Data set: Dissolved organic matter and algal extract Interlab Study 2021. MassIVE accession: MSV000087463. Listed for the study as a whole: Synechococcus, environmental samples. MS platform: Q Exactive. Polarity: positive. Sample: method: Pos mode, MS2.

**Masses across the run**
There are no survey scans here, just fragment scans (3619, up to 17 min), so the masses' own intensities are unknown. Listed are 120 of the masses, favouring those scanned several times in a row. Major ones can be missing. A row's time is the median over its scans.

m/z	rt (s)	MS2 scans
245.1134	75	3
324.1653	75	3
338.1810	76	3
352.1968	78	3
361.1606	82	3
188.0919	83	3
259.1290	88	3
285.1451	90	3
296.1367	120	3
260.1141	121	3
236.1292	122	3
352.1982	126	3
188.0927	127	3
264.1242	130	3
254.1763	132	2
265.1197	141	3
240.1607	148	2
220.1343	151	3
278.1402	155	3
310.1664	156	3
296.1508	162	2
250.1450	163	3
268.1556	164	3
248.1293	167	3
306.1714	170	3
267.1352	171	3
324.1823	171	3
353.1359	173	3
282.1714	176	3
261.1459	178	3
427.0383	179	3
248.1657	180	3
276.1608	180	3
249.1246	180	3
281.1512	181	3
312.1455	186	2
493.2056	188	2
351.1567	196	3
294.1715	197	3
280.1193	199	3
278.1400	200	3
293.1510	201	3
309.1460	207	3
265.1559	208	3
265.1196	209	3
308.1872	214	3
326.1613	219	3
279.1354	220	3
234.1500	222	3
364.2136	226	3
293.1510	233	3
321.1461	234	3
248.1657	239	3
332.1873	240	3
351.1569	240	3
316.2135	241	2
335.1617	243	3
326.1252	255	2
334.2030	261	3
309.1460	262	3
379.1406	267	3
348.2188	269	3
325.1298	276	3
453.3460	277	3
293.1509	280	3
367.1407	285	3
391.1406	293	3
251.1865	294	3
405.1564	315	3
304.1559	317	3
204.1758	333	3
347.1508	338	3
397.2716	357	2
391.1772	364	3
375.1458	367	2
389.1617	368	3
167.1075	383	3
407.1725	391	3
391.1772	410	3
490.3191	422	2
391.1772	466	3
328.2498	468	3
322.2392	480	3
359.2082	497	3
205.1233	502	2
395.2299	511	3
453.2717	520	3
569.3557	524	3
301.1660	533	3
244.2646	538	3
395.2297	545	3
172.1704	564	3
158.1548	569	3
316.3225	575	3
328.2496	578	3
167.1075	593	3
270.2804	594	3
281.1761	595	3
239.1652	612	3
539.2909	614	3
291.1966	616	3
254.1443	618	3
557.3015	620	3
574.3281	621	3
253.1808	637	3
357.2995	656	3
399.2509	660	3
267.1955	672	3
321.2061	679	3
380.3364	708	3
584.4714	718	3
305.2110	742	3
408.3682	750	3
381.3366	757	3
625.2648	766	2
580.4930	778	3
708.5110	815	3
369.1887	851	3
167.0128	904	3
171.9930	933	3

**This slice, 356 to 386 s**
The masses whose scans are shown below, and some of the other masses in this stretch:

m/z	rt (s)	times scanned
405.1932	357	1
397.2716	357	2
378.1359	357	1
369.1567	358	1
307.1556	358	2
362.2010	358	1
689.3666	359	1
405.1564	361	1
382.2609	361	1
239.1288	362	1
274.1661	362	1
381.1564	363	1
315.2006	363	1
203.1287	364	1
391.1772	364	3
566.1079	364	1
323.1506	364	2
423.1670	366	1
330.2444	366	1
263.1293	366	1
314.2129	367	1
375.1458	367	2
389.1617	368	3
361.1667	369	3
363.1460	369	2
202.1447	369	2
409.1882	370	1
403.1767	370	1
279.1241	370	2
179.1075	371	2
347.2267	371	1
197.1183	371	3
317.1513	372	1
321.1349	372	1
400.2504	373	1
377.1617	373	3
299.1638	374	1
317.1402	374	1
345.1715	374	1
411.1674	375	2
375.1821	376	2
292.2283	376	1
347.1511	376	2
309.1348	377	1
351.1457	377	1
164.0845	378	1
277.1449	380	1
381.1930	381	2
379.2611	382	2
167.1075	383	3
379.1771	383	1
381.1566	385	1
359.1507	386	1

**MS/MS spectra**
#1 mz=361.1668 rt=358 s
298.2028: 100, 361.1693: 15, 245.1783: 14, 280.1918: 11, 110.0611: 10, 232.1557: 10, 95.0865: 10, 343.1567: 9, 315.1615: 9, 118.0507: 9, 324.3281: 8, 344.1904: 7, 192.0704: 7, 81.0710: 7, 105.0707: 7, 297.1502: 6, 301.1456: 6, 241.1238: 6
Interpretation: Ion C20H25O6+, likely [M+H]+ of C20H24O6; structure open. Some main peaks are unassigned, so the spectrum may be mixed.

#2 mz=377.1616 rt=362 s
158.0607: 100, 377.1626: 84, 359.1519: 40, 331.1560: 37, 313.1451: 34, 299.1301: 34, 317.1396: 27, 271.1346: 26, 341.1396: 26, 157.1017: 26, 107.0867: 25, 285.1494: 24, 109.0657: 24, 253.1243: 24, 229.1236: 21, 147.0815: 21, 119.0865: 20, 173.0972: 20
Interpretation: Ion C20H25O7+, likely [M+H]+ of C20H24O7; structure open.
Peak assignments: m/z 107.0867 C8H11+; m/z 109.0657 C7H9O+; m/z 119.0865 C9H11+; m/z 147.0815 C10H11O+; m/z 157.1017 C12H13+; m/z 173.0972 C12H13O+; m/z 229.1236 C15H17O2+ (C5H8O5 lost); m/z 253.1243 C17H17O2+ (C3H8O5 lost); m/z 271.1346 C17H19O3+ (C3H6O4 lost); m/z 285.1494 C18H21O3+ (C2H4O4 lost); m/z 299.1301 C18H19O4+ (C2H6O3 lost); m/z 313.1451 C19H21O4+ (CH2O2 + H2O lost); m/z 317.1396 C18H21O5+ (C2H4O2 lost); m/z 331.1560 C19H23O5+ (CH2O2 lost); m/z 341.1396 C20H21O5+ (2 H2O lost); m/z 359.1519 C20H23O6+ (H2O lost); m/z 377.1626 precursor

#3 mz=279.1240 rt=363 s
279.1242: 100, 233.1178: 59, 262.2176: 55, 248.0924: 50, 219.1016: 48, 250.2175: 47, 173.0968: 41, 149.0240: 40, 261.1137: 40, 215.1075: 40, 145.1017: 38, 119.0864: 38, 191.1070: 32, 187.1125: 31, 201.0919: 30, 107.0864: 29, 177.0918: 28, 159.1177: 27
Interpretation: Ion C15H19O5+, likely [M+H]+ of C15H18O5; structure open.
Peak assignments: m/z 107.0864 C8H11+ (C7H8O5 lost); m/z 119.0864 C9H11+ (C6H8O5 lost); m/z 145.1017 C11H13+ (C4H6O5 lost); m/z 149.0240 C8H5O3+ (C7H14O2 lost); m/z 159.1177 C12H15+ (C3H4O5 lost); m/z 173.0968 C12H13O+ (C3H6O4 lost); m/z 177.0918 C11H13O2+ (C4H6O3 lost); m/z 187.1125 C13H15O+ (C2H4O4 lost); m/z 191.1070 C12H15O2+ (C3H4O3 lost); m/z 201.0919 C13H13O2+ (C2H6O3 lost); m/z 215.1075 C14H15O2+ (CH2O2 + H2O lost); m/z 233.1178 C14H17O3+ (CH2O2 lost); m/z 261.1137 C15H17O4+ (H2O lost); m/z 279.1242 precursor

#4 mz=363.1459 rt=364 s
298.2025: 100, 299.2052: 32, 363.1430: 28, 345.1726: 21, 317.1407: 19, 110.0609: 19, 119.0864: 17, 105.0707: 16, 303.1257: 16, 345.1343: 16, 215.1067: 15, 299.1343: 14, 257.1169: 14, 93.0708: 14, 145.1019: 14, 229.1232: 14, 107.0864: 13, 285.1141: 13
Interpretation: Ion C19H23O7+, likely [M+H]+ of C19H22O7; structure open.
Peak assignments: m/z 93.0708 C7H9+; m/z 105.0707 C8H9+; m/z 107.0864 C8H11+; m/z 119.0864 C9H11+; m/z 145.1019 C11H13+; m/z 229.1232 C15H17O2+ (C4H6O5 lost); m/z 285.1141 C17H17O4+ (C2H6O3 lost); m/z 303.1257 C17H19O5+ (C2H4O2 lost); m/z 317.1407 C18H21O5+ (CH2O2 lost); m/z 345.1343 C19H21O6+ (H2O lost); m/z 363.1430 precursor

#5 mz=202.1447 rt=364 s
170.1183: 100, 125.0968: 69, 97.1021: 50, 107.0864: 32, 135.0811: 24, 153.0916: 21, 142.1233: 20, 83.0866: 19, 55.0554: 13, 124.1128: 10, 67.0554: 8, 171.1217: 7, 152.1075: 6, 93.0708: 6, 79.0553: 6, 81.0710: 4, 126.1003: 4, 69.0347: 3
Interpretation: Ion C10H20NO3+, likely [M+H]+ of C10H19NO3; structure open. Likely class: Fatty Acyls.
Chance of each structure for C10H19NO3 [M+H]+: methyl 9-amino-9-oxononanoate, COC(=O)CCCCCCCC(N)=O (42%); 10-amino-10-oxodecanoic acid, NC(=O)CCCCCCCCC(=O)O (3%); 8-amino-3,6-dimethyl-8-oxooctanoic acid, CC(CCC(C)CC(=O)O)CC(N)=O (3%); something else (52%)
Peak assignments: m/z 55.0554 C4H7+ (C6H13NO3 lost); m/z 67.0554 C5H7+ (C5H13NO3 lost); m/z 79.0553 C6H7+; m/z 81.0710 C6H9+ (C4H11NO3 lost); m/z 83.0866 C6H11+ (C4H9NO3 lost); m/z 93.0708 C7H9+; m/z 97.1021 C7H13+ (C3H7NO3 lost); m/z 107.0864 C8H11+; m/z 124.1128 C8H14N+ (C2H6O3 lost); m/z 125.0968 C8H13O+ (C2H7NO2 lost); m/z 142.1233 C8H16NO+ (C2H4O2 lost); m/z 152.1075 C9H14NO+; m/z 153.0916 C9H13O2+; m/z 170.1183 C9H16NO2+ (CH4O lost)

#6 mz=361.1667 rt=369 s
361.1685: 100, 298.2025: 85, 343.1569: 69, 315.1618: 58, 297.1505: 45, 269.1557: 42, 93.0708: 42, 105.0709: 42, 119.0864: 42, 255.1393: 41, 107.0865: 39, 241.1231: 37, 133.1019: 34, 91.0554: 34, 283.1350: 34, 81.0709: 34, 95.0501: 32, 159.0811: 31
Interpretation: Ion formula C20H25O6+; adduct and structure open.
Peak assignments: m/z 81.0709 C6H9+; m/z 91.0554 C7H7+; m/z 93.0708 C7H9+; m/z 95.0501 C6H7O+; m/z 105.0709 C8H9+; m/z 107.0865 C8H11+; m/z 119.0864 C9H11+; m/z 159.0811 C11H11O+; m/z 241.1231 C16H17O2+ (C4H8O4 lost); m/z 255.1393 C17H19O2+ (C3H6O4 lost); m/z 269.1557 C18H21O2+ (C2H4O4 lost); m/z 283.1350 C18H19O3+ (C2H6O3 lost); m/z 297.1505 C19H21O3+ (CH2O2 + H2O lost); m/z 315.1618 C19H23O4+ (CH2O2 lost); m/z 343.1569 C20H23O5+ (H2O lost); m/z 361.1685 precursor

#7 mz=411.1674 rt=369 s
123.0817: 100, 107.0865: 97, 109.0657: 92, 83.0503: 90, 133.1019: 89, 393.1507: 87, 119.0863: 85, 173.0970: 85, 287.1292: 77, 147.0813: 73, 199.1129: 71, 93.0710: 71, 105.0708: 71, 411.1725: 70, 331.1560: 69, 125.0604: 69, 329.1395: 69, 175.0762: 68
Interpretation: Ion C20H27O9+, likely [M+H]+ of C20H26O9; structure open.
Peak assignments: m/z 83.0503 C5H7O+; m/z 93.0710 C7H9+; m/z 105.0708 C8H9+; m/z 107.0865 C8H11+; m/z 109.0657 C7H9O+; m/z 119.0863 C9H11+; m/z 125.0604 C7H9O2+; m/z 147.0813 C10H11O+; m/z 173.0970 C12H13O+; m/z 175.0762 C11H11O2+; m/z 199.1129 C14H15O+; m/z 287.1292 C17H19O4+ (C3H8O5 lost); m/z 329.1395 C19H21O5+; m/z 331.1560 C19H23O5+ (CH4O4 lost)

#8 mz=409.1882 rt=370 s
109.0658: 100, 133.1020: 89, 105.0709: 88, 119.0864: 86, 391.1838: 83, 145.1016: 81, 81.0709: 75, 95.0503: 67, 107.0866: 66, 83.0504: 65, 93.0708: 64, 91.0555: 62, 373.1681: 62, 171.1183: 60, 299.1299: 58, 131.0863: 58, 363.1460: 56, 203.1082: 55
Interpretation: Ion C21H29O8+, likely [M+H]+ of C21H28O8; structure open.
Peak assignments: m/z 81.0709 C6H9+; m/z 83.0504 C5H7O+; m/z 91.0555 C7H7+; m/z 93.0708 C7H9+; m/z 95.0503 C6H7O+; m/z 105.0709 C8H9+; m/z 107.0866 C8H11+; m/z 109.0658 C7H9O+; m/z 119.0864 C9H11+; m/z 131.0863 C10H11+; m/z 145.1016 C11H13+; m/z 171.1183 C13H15+; m/z 203.1082 C13H15O2+; m/z 299.1299 C18H19O4+; m/z 363.1460 C19H23O7+ (C2H6O lost); m/z 373.1681 C21H25O6+ (2 H2O lost)

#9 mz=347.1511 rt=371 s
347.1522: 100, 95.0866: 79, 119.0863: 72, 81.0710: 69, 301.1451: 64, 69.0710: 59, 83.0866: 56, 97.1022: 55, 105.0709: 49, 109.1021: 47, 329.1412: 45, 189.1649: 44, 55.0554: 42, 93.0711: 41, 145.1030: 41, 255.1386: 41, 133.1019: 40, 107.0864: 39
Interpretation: Ion formula C19H23O6+; adduct and structure open.
Peak assignments: m/z 55.0554 C4H7+; m/z 69.0710 C5H9+; m/z 81.0710 C6H9+; m/z 83.0866 C6H11+; m/z 93.0711 C7H9+; m/z 95.0866 C7H11+; m/z 97.1022 C7H13+; m/z 105.0709 C8H9+; m/z 107.0864 C8H11+; m/z 109.1021 C8H13+; m/z 119.0863 C9H11+; m/z 145.1030 C11H13+; m/z 255.1386 C17H19O2+ (C2H4O4 lost); m/z 301.1451 C18H21O4+ (CH2O2 lost); m/z 329.1412 C19H21O5+ (H2O lost); m/z 347.1522 precursor

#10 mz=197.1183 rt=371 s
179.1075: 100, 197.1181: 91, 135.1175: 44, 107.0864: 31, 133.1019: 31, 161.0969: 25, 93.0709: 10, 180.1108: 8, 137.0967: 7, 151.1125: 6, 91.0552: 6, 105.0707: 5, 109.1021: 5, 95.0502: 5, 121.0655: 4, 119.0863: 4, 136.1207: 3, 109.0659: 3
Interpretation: Neutral formula C11H16O3 ([M+H]+); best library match Loliolide, SMILES CC1(C)CC(O)CC2(C)OC(=O)C=C12. Class: Benzofurans.
Peak assignments: m/z 91.0552 C7H7+ (C4H10O3 lost); m/z 93.0709 C7H9+ (C4H8O3 lost); m/z 95.0502 C6H7O+ (C5H10O2 lost); m/z 105.0707 C8H9+ (C3H8O3 lost); m/z 107.0864 C8H11+ (C3H6O3 lost); m/z 109.0659 C7H9O+ (C4H8O2 lost); m/z 109.1021 C8H13+ (C3H4O3 lost); m/z 119.0863 C9H11+ (C2H6O3 lost); m/z 121.0655 C8H9O+ (C3H8O2 lost); m/z 135.1175 C10H15+ (CH2O3 lost); m/z 137.0967 C9H13O+ (C2H4O2 lost); m/z 151.1125 C10H15O+ (CH2O2 lost); m/z 161.0969 C11H13O+ (2 H2O lost); m/z 179.1075 C11H15O2+ (H2O lost); m/z 197.1181 precursor

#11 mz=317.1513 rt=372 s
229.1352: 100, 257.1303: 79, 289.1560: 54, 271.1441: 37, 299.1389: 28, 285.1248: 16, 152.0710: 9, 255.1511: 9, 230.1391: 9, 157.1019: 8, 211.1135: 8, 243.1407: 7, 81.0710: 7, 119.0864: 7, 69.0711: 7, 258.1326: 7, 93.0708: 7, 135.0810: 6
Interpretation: Ion formula C17H21N2O4+; adduct and structure open.
Peak assignments: m/z 69.0711 C5H9+; m/z 81.0710 C6H9+; m/z 93.0708 C7H9+; m/z 119.0864 C9H11+ (C8H10N2O4 lost); m/z 152.0710 C8H10NO2+ (C9H11NO2 lost); m/z 157.1019 C12H13+ (C5H8N2O4 lost); m/z 211.1135 C15H15O+ (C2H6N2O3 lost); m/z 229.1352 C14H17N2O+ (C3H4O3 lost); m/z 243.1407 C16H19O2+ (CH2N2O2 lost); m/z 255.1511 C16H19N2O+ (CH2O3 lost); m/z 257.1303 C15H17N2O2+ (C2H4O2 lost); m/z 285.1248 C16H17N2O3+ (CH4O lost); m/z 289.1560 C16H21N2O3+ (CO lost)

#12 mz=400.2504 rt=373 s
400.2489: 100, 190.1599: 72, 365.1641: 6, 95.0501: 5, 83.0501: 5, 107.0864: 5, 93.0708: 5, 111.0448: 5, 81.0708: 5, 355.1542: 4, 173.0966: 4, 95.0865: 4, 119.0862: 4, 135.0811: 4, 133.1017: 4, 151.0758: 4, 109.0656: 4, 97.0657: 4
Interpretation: Best ion formula, uncertain: C24H34NO4+.
Peak assignments: m/z 81.0708 C6H9+; m/z 83.0501 C5H7O+; m/z 93.0708 C7H9+; m/z 95.0501 C6H7O+; m/z 95.0865 C7H11+; m/z 97.0657 C6H9O+; m/z 107.0864 C8H11+; m/z 109.0656 C7H9O+; m/z 111.0448 C6H7O2+; m/z 119.0862 C9H11+; m/z 151.0758 C9H11O2+; m/z 173.0966 C12H13O+; m/z 190.1599 C13H20N+; m/z 400.2489 precursor

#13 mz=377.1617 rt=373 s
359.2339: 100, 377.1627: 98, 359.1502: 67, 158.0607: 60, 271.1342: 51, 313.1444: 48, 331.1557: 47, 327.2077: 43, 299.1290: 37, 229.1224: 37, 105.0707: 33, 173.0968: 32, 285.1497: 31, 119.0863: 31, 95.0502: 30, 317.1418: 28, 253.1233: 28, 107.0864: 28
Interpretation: Ion C20H25O7+, likely [M+H]+ of C20H24O7; structure open.
Peak assignments: m/z 95.0502 C6H7O+; m/z 105.0707 C8H9+; m/z 107.0864 C8H11+; m/z 119.0863 C9H11+; m/z 173.0968 C12H13O+; m/z 253.1233 C17H17O2+ (C3H8O5 lost); m/z 271.1342 C17H19O3+ (C3H6O4 lost); m/z 285.1497 C18H21O3+ (C2H4O4 lost); m/z 299.1290 C18H19O4+ (C2H6O3 lost); m/z 313.1444 C19H21O4+ (CH2O2 + H2O lost); m/z 317.1418 C18H21O5+ (C2H4O2 lost); m/z 331.1557 C19H23O5+ (CH2O2 lost); m/z 359.1502 C20H23O6+ (H2O lost); m/z 377.1627 precursor

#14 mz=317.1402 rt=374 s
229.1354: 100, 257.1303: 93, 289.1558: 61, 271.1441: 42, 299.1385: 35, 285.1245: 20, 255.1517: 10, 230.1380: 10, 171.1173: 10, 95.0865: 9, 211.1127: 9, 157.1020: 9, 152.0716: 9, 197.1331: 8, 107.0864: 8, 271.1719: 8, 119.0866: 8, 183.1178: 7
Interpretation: Best ion formula, uncertain: C18H21O5+. This scan alone may not settle the call. Some main peaks are unassigned, so the spectrum may be mixed.

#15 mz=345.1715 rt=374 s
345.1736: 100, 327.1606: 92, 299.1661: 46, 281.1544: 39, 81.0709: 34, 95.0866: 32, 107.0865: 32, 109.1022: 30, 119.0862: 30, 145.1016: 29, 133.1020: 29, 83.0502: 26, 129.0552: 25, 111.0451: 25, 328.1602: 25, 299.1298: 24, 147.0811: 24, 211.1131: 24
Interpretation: Ion formula C20H25O5+; adduct and structure open.
Peak assignments: m/z 81.0709 C6H9+; m/z 83.0502 C5H7O+; m/z 95.0866 C7H11+; m/z 107.0865 C8H11+; m/z 109.1022 C8H13+; m/z 111.0451 C6H7O2+; m/z 119.0862 C9H11+; m/z 129.0552 C6H9O3+; m/z 145.1016 C11H13+; m/z 147.0811 C10H11O+ (C10H14O4 lost); m/z 211.1131 C15H15O+ (C5H10O4 lost); m/z 281.1544 C19H21O2+ (CH2O2 + H2O lost); m/z 299.1298 C18H19O4+ (C2H6O lost); m/z 299.1661 C19H23O3+ (CH2O2 lost); m/z 327.1606 C20H23O4+ (H2O lost); m/z 345.1736 precursor

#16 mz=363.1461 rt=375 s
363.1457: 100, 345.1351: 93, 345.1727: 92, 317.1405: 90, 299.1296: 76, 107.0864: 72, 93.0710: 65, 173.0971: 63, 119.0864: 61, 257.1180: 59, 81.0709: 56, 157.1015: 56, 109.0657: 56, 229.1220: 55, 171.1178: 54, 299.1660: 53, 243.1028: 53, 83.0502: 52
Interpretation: Ion C19H23O7+, likely [M+H]+ of C19H22O7; structure open.
Chance of each structure for C19H22O7 [M+H]+: Nagilactone C, CC(C)c1oc(=O)cc2c1C(O)C1OC(=O)C3(C)C(O)C4OC4C2(C)C13 (20%); something else (80%)
Peak assignments: m/z 81.0709 C6H9+; m/z 83.0502 C5H7O+; m/z 93.0710 C7H9+; m/z 107.0864 C8H11+; m/z 109.0657 C7H9O+; m/z 119.0864 C9H11+; m/z 157.1015 C12H13+; m/z 171.1178 C13H15+ (C6H8O7 lost); m/z 173.0971 C12H13O+ (C7H10O6 lost); m/z 243.1028 C15H15O3+ (C4H8O4 lost); m/z 257.1180 C16H17O3+ (C3H6O4 lost); m/z 299.1296 C18H19O4+ (CH2O2 + H2O lost); m/z 317.1405 C18H21O5+ (CH2O2 lost); m/z 345.1351 C19H21O6+ (H2O lost); m/z 363.1457 precursor

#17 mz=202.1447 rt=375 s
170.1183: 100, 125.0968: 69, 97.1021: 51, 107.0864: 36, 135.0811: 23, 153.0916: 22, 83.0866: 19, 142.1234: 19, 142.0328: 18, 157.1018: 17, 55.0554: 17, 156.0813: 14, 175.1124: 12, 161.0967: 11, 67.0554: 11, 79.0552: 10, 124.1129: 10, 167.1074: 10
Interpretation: Ion C10H20NO3+, likely [M+H]+ of C10H19NO3; structure open. Likely class: Fatty Acyls.
Chance of each structure for C10H19NO3 [M+H]+: methyl 9-amino-9-oxononanoate, COC(=O)CCCCCCCC(N)=O (42%); 10-amino-10-oxodecanoic acid, NC(=O)CCCCCCCCC(=O)O (3%); 8-amino-3,6-dimethyl-8-oxooctanoic acid, CC(CCC(C)CC(=O)O)CC(N)=O (3%); something else (52%)
Peak assignments: m/z 55.0554 C4H7+ (C6H13NO3 lost); m/z 67.0554 C5H7+ (C5H13NO3 lost); m/z 79.0552 C6H7+; m/z 83.0866 C6H11+ (C4H9NO3 lost); m/z 97.1021 C7H13+ (C3H7NO3 lost); m/z 107.0864 C8H11+; m/z 124.1129 C8H14N+ (C2H6O3 lost); m/z 125.0968 C8H13O+ (C2H7NO2 lost); m/z 142.1234 C8H16NO+ (C2H4O2 lost); m/z 153.0916 C9H13O2+; m/z 167.1074 C10H15O2+ (H2O + NH3 lost); m/z 170.1183 C9H16NO2+ (CH4O lost)

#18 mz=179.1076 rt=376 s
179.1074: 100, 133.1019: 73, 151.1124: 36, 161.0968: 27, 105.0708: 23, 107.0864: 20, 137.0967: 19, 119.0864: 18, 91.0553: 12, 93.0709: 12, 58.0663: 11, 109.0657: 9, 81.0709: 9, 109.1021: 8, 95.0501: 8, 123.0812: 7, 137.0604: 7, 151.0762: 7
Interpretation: Ion formula C11H15O2+; adduct and structure open.
Peak assignments: m/z 81.0709 C6H9+ (C5H6O2 lost); m/z 91.0553 C7H7+ (C4H8O2 lost); m/z 93.0709 C7H9+ (C4H6O2 lost); m/z 95.0501 C6H7O+ (C5H8O lost); m/z 105.0708 C8H9+ (C3H6O2 lost); m/z 107.0864 C8H11+ (C3H4O2 lost); m/z 109.0657 C7H9O+ (C4H6O lost); m/z 109.1021 C8H13+ (C3H2O2 lost); m/z 119.0864 C9H11+ (C2H4O2 lost); m/z 137.0604 C8H9O2+ (C3H6 lost); m/z 137.0967 C9H13O+ (C2H2O lost); m/z 151.0762 C9H11O2+ (C2H4 lost); m/z 151.1124 C10H15O+ (CO lost); m/z 161.0968 C11H13O+ (H2O lost); m/z 179.1074 precursor

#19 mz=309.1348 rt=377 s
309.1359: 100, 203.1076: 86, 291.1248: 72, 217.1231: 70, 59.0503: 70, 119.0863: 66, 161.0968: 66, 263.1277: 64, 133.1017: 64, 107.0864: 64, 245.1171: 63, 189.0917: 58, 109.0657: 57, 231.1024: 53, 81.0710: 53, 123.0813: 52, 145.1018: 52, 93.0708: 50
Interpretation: Ion C16H21O6+, likely [M+H]+ of C16H20O6; structure open.
Peak assignments: m/z 59.0503 C3H7O+; m/z 81.0710 C6H9+; m/z 93.0708 C7H9+; m/z 107.0864 C8H11+; m/z 109.0657 C7H9O+; m/z 119.0863 C9H11+ (C7H10O6 lost); m/z 145.1018 C11H13+ (C5H8O6 lost); m/z 161.0968 C11H13O+ (C5H8O5 lost); m/z 189.0917 C12H13O2+ (C4H8O4 lost); m/z 203.1076 C13H15O2+ (C3H6O4 lost); m/z 217.1231 C14H17O2+ (C2H4O4 lost); m/z 231.1024 C14H15O3+ (C2H6O3 lost); m/z 291.1248 C16H19O5+ (H2O lost); m/z 309.1359 precursor

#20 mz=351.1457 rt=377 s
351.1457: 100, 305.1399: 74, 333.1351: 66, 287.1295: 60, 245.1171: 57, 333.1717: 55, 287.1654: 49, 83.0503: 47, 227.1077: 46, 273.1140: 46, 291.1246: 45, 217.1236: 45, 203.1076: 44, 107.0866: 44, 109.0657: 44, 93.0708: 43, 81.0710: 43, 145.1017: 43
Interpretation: Ion C18H23O7+, likely [M+H]+ of C18H22O7; structure open.
Peak assignments: m/z 81.0710 C6H9+; m/z 83.0503 C5H7O+; m/z 93.0708 C7H9+; m/z 107.0866 C8H11+; m/z 109.0657 C7H9O+; m/z 145.1017 C11H13+; m/z 203.1076 C13H15O2+ (C5H8O5 lost); m/z 217.1236 C14H17O2+ (C4H6O5 lost); m/z 227.1077 C15H15O2+ (C3H8O5 lost); m/z 273.1140 C16H17O4+ (C2H6O3 lost); m/z 287.1295 C17H19O4+ (CH2O2 + H2O lost); m/z 291.1246 C16H19O5+ (C2H4O2 lost); m/z 305.1399 C17H21O5+ (CH2O2 lost); m/z 333.1351 C18H21O6+ (H2O lost); m/z 351.1457 precursor

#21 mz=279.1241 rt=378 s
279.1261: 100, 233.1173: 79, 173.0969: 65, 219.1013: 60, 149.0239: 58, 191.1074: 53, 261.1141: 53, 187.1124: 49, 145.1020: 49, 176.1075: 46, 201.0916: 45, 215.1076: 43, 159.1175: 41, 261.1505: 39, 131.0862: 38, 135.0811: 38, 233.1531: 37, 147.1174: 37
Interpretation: Ion formula C15H19O5+; adduct and structure open.
Peak assignments: m/z 131.0862 C10H11+ (C5H8O5 lost); m/z 145.1020 C11H13+ (C4H6O5 lost); m/z 147.1174 C11H15+ (C4H4O5 lost); m/z 149.0239 C8H5O3+ (C7H14O2 lost); m/z 159.1175 C12H15+ (C3H4O5 lost); m/z 173.0969 C12H13O+ (C3H6O4 lost); m/z 187.1124 C13H15O+ (C2H4O4 lost); m/z 191.1074 C12H15O2+ (C3H4O3 lost); m/z 201.0916 C13H13O2+ (C2H6O3 lost); m/z 215.1076 C14H15O2+ (CH2O2 + H2O lost); m/z 261.1141 C15H17O4+ (H2O lost); m/z 279.1261 precursor

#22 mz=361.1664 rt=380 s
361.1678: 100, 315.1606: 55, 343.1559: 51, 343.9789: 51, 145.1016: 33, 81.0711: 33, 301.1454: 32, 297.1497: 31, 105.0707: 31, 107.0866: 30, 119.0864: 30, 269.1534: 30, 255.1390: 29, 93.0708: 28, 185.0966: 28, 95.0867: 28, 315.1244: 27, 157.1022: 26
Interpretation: Ion C20H25O6+, likely [M+H]+ of C20H24O6; structure open.
Peak assignments: m/z 81.0711 C6H9+; m/z 93.0708 C7H9+; m/z 95.0867 C7H11+; m/z 105.0707 C8H9+; m/z 107.0866 C8H11+; m/z 119.0864 C9H11+; m/z 145.1016 C11H13+; m/z 157.1022 C12H13+; m/z 185.0966 C13H13O+ (C7H12O5 lost); m/z 255.1390 C17H19O2+ (C3H6O4 lost); m/z 297.1497 C19H21O3+ (CH2O2 + H2O lost); m/z 301.1454 C18H21O4+ (C2H4O2 lost); m/z 315.1244 C18H19O5+ (C2H6O lost); m/z 315.1606 C19H23O4+ (CH2O2 lost); m/z 343.1559 C20H23O5+ (H2O lost); m/z 361.1678 precursor

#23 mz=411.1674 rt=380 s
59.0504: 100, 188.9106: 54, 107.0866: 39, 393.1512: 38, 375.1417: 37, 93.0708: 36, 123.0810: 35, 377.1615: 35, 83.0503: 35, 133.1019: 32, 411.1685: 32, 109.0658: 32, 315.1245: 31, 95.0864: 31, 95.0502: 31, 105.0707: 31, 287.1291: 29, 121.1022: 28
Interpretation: Ion C20H27O9+, likely [M+H]+ of C20H26O9; structure open.
Peak assignments: m/z 59.0504 C3H7O+; m/z 83.0503 C5H7O+; m/z 93.0708 C7H9+; m/z 95.0502 C6H7O+; m/z 95.0864 C7H11+; m/z 105.0707 C8H9+; m/z 107.0866 C8H11+; m/z 109.0658 C7H9O+; m/z 287.1291 C17H19O4+ (C3H8O5 lost); m/z 315.1245 C18H19O5+; m/z 411.1685 precursor

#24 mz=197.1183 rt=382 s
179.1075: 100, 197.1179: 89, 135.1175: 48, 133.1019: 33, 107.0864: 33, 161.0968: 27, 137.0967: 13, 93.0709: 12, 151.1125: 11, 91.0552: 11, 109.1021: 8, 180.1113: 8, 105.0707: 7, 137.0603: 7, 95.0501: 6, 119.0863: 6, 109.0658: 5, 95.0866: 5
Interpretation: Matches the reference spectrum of Loliolide. Formula C11H16O3, ion [M+H]+, structure CC1(C)CC(O)CC2(C)OC(=O)C=C12. Belongs to Organoheterocyclic compounds / Benzofurans.
Peak assignments: m/z 91.0552 C7H7+ (C4H10O3 lost); m/z 93.0709 C7H9+ (C4H8O3 lost); m/z 95.0501 C6H7O+ (C5H10O2 lost); m/z 95.0866 C7H11+ (C4H6O3 lost); m/z 105.0707 C8H9+ (C3H8O3 lost); m/z 107.0864 C8H11+ (C3H6O3 lost); m/z 109.0658 C7H9O+ (C4H8O2 lost); m/z 109.1021 C8H13+ (C3H4O3 lost); m/z 119.0863 C9H11+ (C2H6O3 lost); m/z 135.1175 C10H15+ (CH2O3 lost); m/z 137.0603 C8H9O2+ (C3H8O lost); m/z 137.0967 C9H13O+ (C2H4O2 lost); m/z 151.1125 C10H15O+ (CH2O2 lost); m/z 161.0968 C11H13O+ (2 H2O lost); m/z 179.1075 C11H15O2+ (H2O lost); m/z 197.1179 precursor

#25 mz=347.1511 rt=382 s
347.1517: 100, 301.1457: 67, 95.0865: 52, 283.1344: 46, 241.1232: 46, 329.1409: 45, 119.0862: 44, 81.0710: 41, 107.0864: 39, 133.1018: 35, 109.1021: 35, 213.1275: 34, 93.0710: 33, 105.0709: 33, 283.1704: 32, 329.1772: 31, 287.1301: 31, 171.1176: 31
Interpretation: Ion formula C19H23O6+; adduct and structure open.
Peak assignments: m/z 81.0710 C6H9+; m/z 93.0710 C7H9+; m/z 95.0865 C7H11+; m/z 105.0709 C8H9+; m/z 107.0864 C8H11+; m/z 109.1021 C8H13+; m/z 119.0862 C9H11+; m/z 171.1176 C13H15+ (C6H8O6 lost); m/z 241.1232 C16H17O2+ (C3H6O4 lost); m/z 283.1344 C18H19O3+ (CH2O2 + H2O lost); m/z 287.1301 C17H19O4+ (C2H4O2 lost); m/z 301.1457 C18H21O4+ (CH2O2 lost); m/z 329.1409 C19H21O5+ (H2O lost); m/z 347.1517 precursor

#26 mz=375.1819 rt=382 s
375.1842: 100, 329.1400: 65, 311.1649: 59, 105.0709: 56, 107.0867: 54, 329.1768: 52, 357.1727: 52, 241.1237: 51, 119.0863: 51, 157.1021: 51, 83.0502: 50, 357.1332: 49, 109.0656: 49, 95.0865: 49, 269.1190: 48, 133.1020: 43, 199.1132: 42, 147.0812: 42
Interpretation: Ion formula C21H27O6+; adduct and structure open.
Peak assignments: m/z 83.0502 C5H7O+; m/z 95.0865 C7H11+; m/z 105.0709 C8H9+; m/z 107.0867 C8H11+; m/z 109.0656 C7H9O+; m/z 119.0863 C9H11+; m/z 147.0812 C10H11O+; m/z 157.1021 C12H13+; m/z 199.1132 C14H15O+ (C7H12O5 lost); m/z 241.1237 C16H17O2+ (C5H10O4 lost); m/z 269.1190 C17H17O3+ (C4H10O3 lost); m/z 311.1649 C20H23O3+ (CH2O2 + H2O lost); m/z 329.1400 C19H21O5+ (C2H6O lost); m/z 329.1768 C20H25O4+ (CH2O2 lost); m/z 357.1727 C21H25O5+ (H2O lost); m/z 375.1842 precursor

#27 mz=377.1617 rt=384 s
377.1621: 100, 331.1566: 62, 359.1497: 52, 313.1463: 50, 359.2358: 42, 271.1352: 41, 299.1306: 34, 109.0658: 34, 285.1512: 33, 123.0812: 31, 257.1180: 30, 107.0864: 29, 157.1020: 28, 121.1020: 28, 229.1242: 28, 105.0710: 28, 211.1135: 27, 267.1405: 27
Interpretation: Ion formula C20H25O7+; adduct and structure open.
Peak assignments: m/z 105.0710 C8H9+; m/z 107.0864 C8H11+; m/z 109.0658 C7H9O+; m/z 157.1020 C12H13+; m/z 211.1135 C15H15O+ (C5H10O6 lost); m/z 229.1242 C15H17O2+ (C5H8O5 lost); m/z 257.1180 C16H17O3+ (C4H8O4 lost); m/z 267.1405 C18H19O2+ (C2H6O5 lost); m/z 271.1352 C17H19O3+ (C3H6O4 lost); m/z 285.1512 C18H21O3+ (C2H4O4 lost); m/z 299.1306 C18H19O4+ (C2H6O3 lost); m/z 313.1463 C19H21O4+ (CH2O2 + H2O lost); m/z 331.1566 C19H23O5+ (CH2O2 lost); m/z 359.1497 C20H23O6+ (H2O lost); m/z 377.1621 precursor

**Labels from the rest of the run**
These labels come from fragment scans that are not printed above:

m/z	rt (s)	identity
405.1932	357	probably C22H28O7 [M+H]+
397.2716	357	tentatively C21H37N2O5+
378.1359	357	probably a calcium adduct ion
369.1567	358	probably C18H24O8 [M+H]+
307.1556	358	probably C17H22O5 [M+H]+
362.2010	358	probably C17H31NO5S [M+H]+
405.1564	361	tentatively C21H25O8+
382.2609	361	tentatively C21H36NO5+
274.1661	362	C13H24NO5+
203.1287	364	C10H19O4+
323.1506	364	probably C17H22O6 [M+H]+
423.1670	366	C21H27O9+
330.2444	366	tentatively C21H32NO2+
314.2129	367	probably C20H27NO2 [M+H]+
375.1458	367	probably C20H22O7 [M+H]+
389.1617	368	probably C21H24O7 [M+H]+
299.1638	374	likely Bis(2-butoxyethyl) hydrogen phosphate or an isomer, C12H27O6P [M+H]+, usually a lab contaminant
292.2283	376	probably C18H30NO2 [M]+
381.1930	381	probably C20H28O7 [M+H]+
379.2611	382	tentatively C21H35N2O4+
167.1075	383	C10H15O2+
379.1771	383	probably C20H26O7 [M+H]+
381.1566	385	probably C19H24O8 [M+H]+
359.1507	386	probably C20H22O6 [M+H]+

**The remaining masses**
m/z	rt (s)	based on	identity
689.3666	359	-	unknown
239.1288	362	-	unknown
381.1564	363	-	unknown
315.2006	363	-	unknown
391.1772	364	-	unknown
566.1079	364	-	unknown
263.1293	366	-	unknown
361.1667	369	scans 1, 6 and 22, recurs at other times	probably C20H24O6 [M+H]+ (the spectrum may be mixed) (perhaps background, or a peak's tail)
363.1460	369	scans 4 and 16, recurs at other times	probably C19H22O7 [M+H]+ (perhaps background, or a peak's tail)
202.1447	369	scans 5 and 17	probably C10H19NO3 [M+H]+
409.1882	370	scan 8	probably C21H28O8 [M+H]+
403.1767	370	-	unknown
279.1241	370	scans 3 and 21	probably C15H18O5 [M+H]+
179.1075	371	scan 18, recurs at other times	C11H15O2+ (perhaps background, or a peak's tail)
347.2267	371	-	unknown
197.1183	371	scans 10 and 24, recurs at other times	putatively Loliolide, C11H16O3 [M+H]+ (perhaps background, or a peak's tail)
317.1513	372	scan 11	C17H21N2O4+
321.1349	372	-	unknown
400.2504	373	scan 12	tentatively C24H34NO4+
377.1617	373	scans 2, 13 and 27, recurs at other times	probably C20H24O7 [M+H]+ (perhaps background, or a peak's tail)
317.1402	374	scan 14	tentatively C18H21O5+ (the spectrum may be mixed)
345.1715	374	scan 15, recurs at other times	C20H25O5+ (perhaps background, or a peak's tail)
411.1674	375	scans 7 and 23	probably C20H26O9 [M+H]+
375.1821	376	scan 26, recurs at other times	C21H27O6+ (perhaps background, or a peak's tail)
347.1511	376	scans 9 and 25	C19H23O6+
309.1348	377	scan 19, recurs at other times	probably C16H20O6 [M+H]+ (perhaps background, or a peak's tail)
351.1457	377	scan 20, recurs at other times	probably C18H22O7 [M+H]+ (perhaps background, or a peak's tail)
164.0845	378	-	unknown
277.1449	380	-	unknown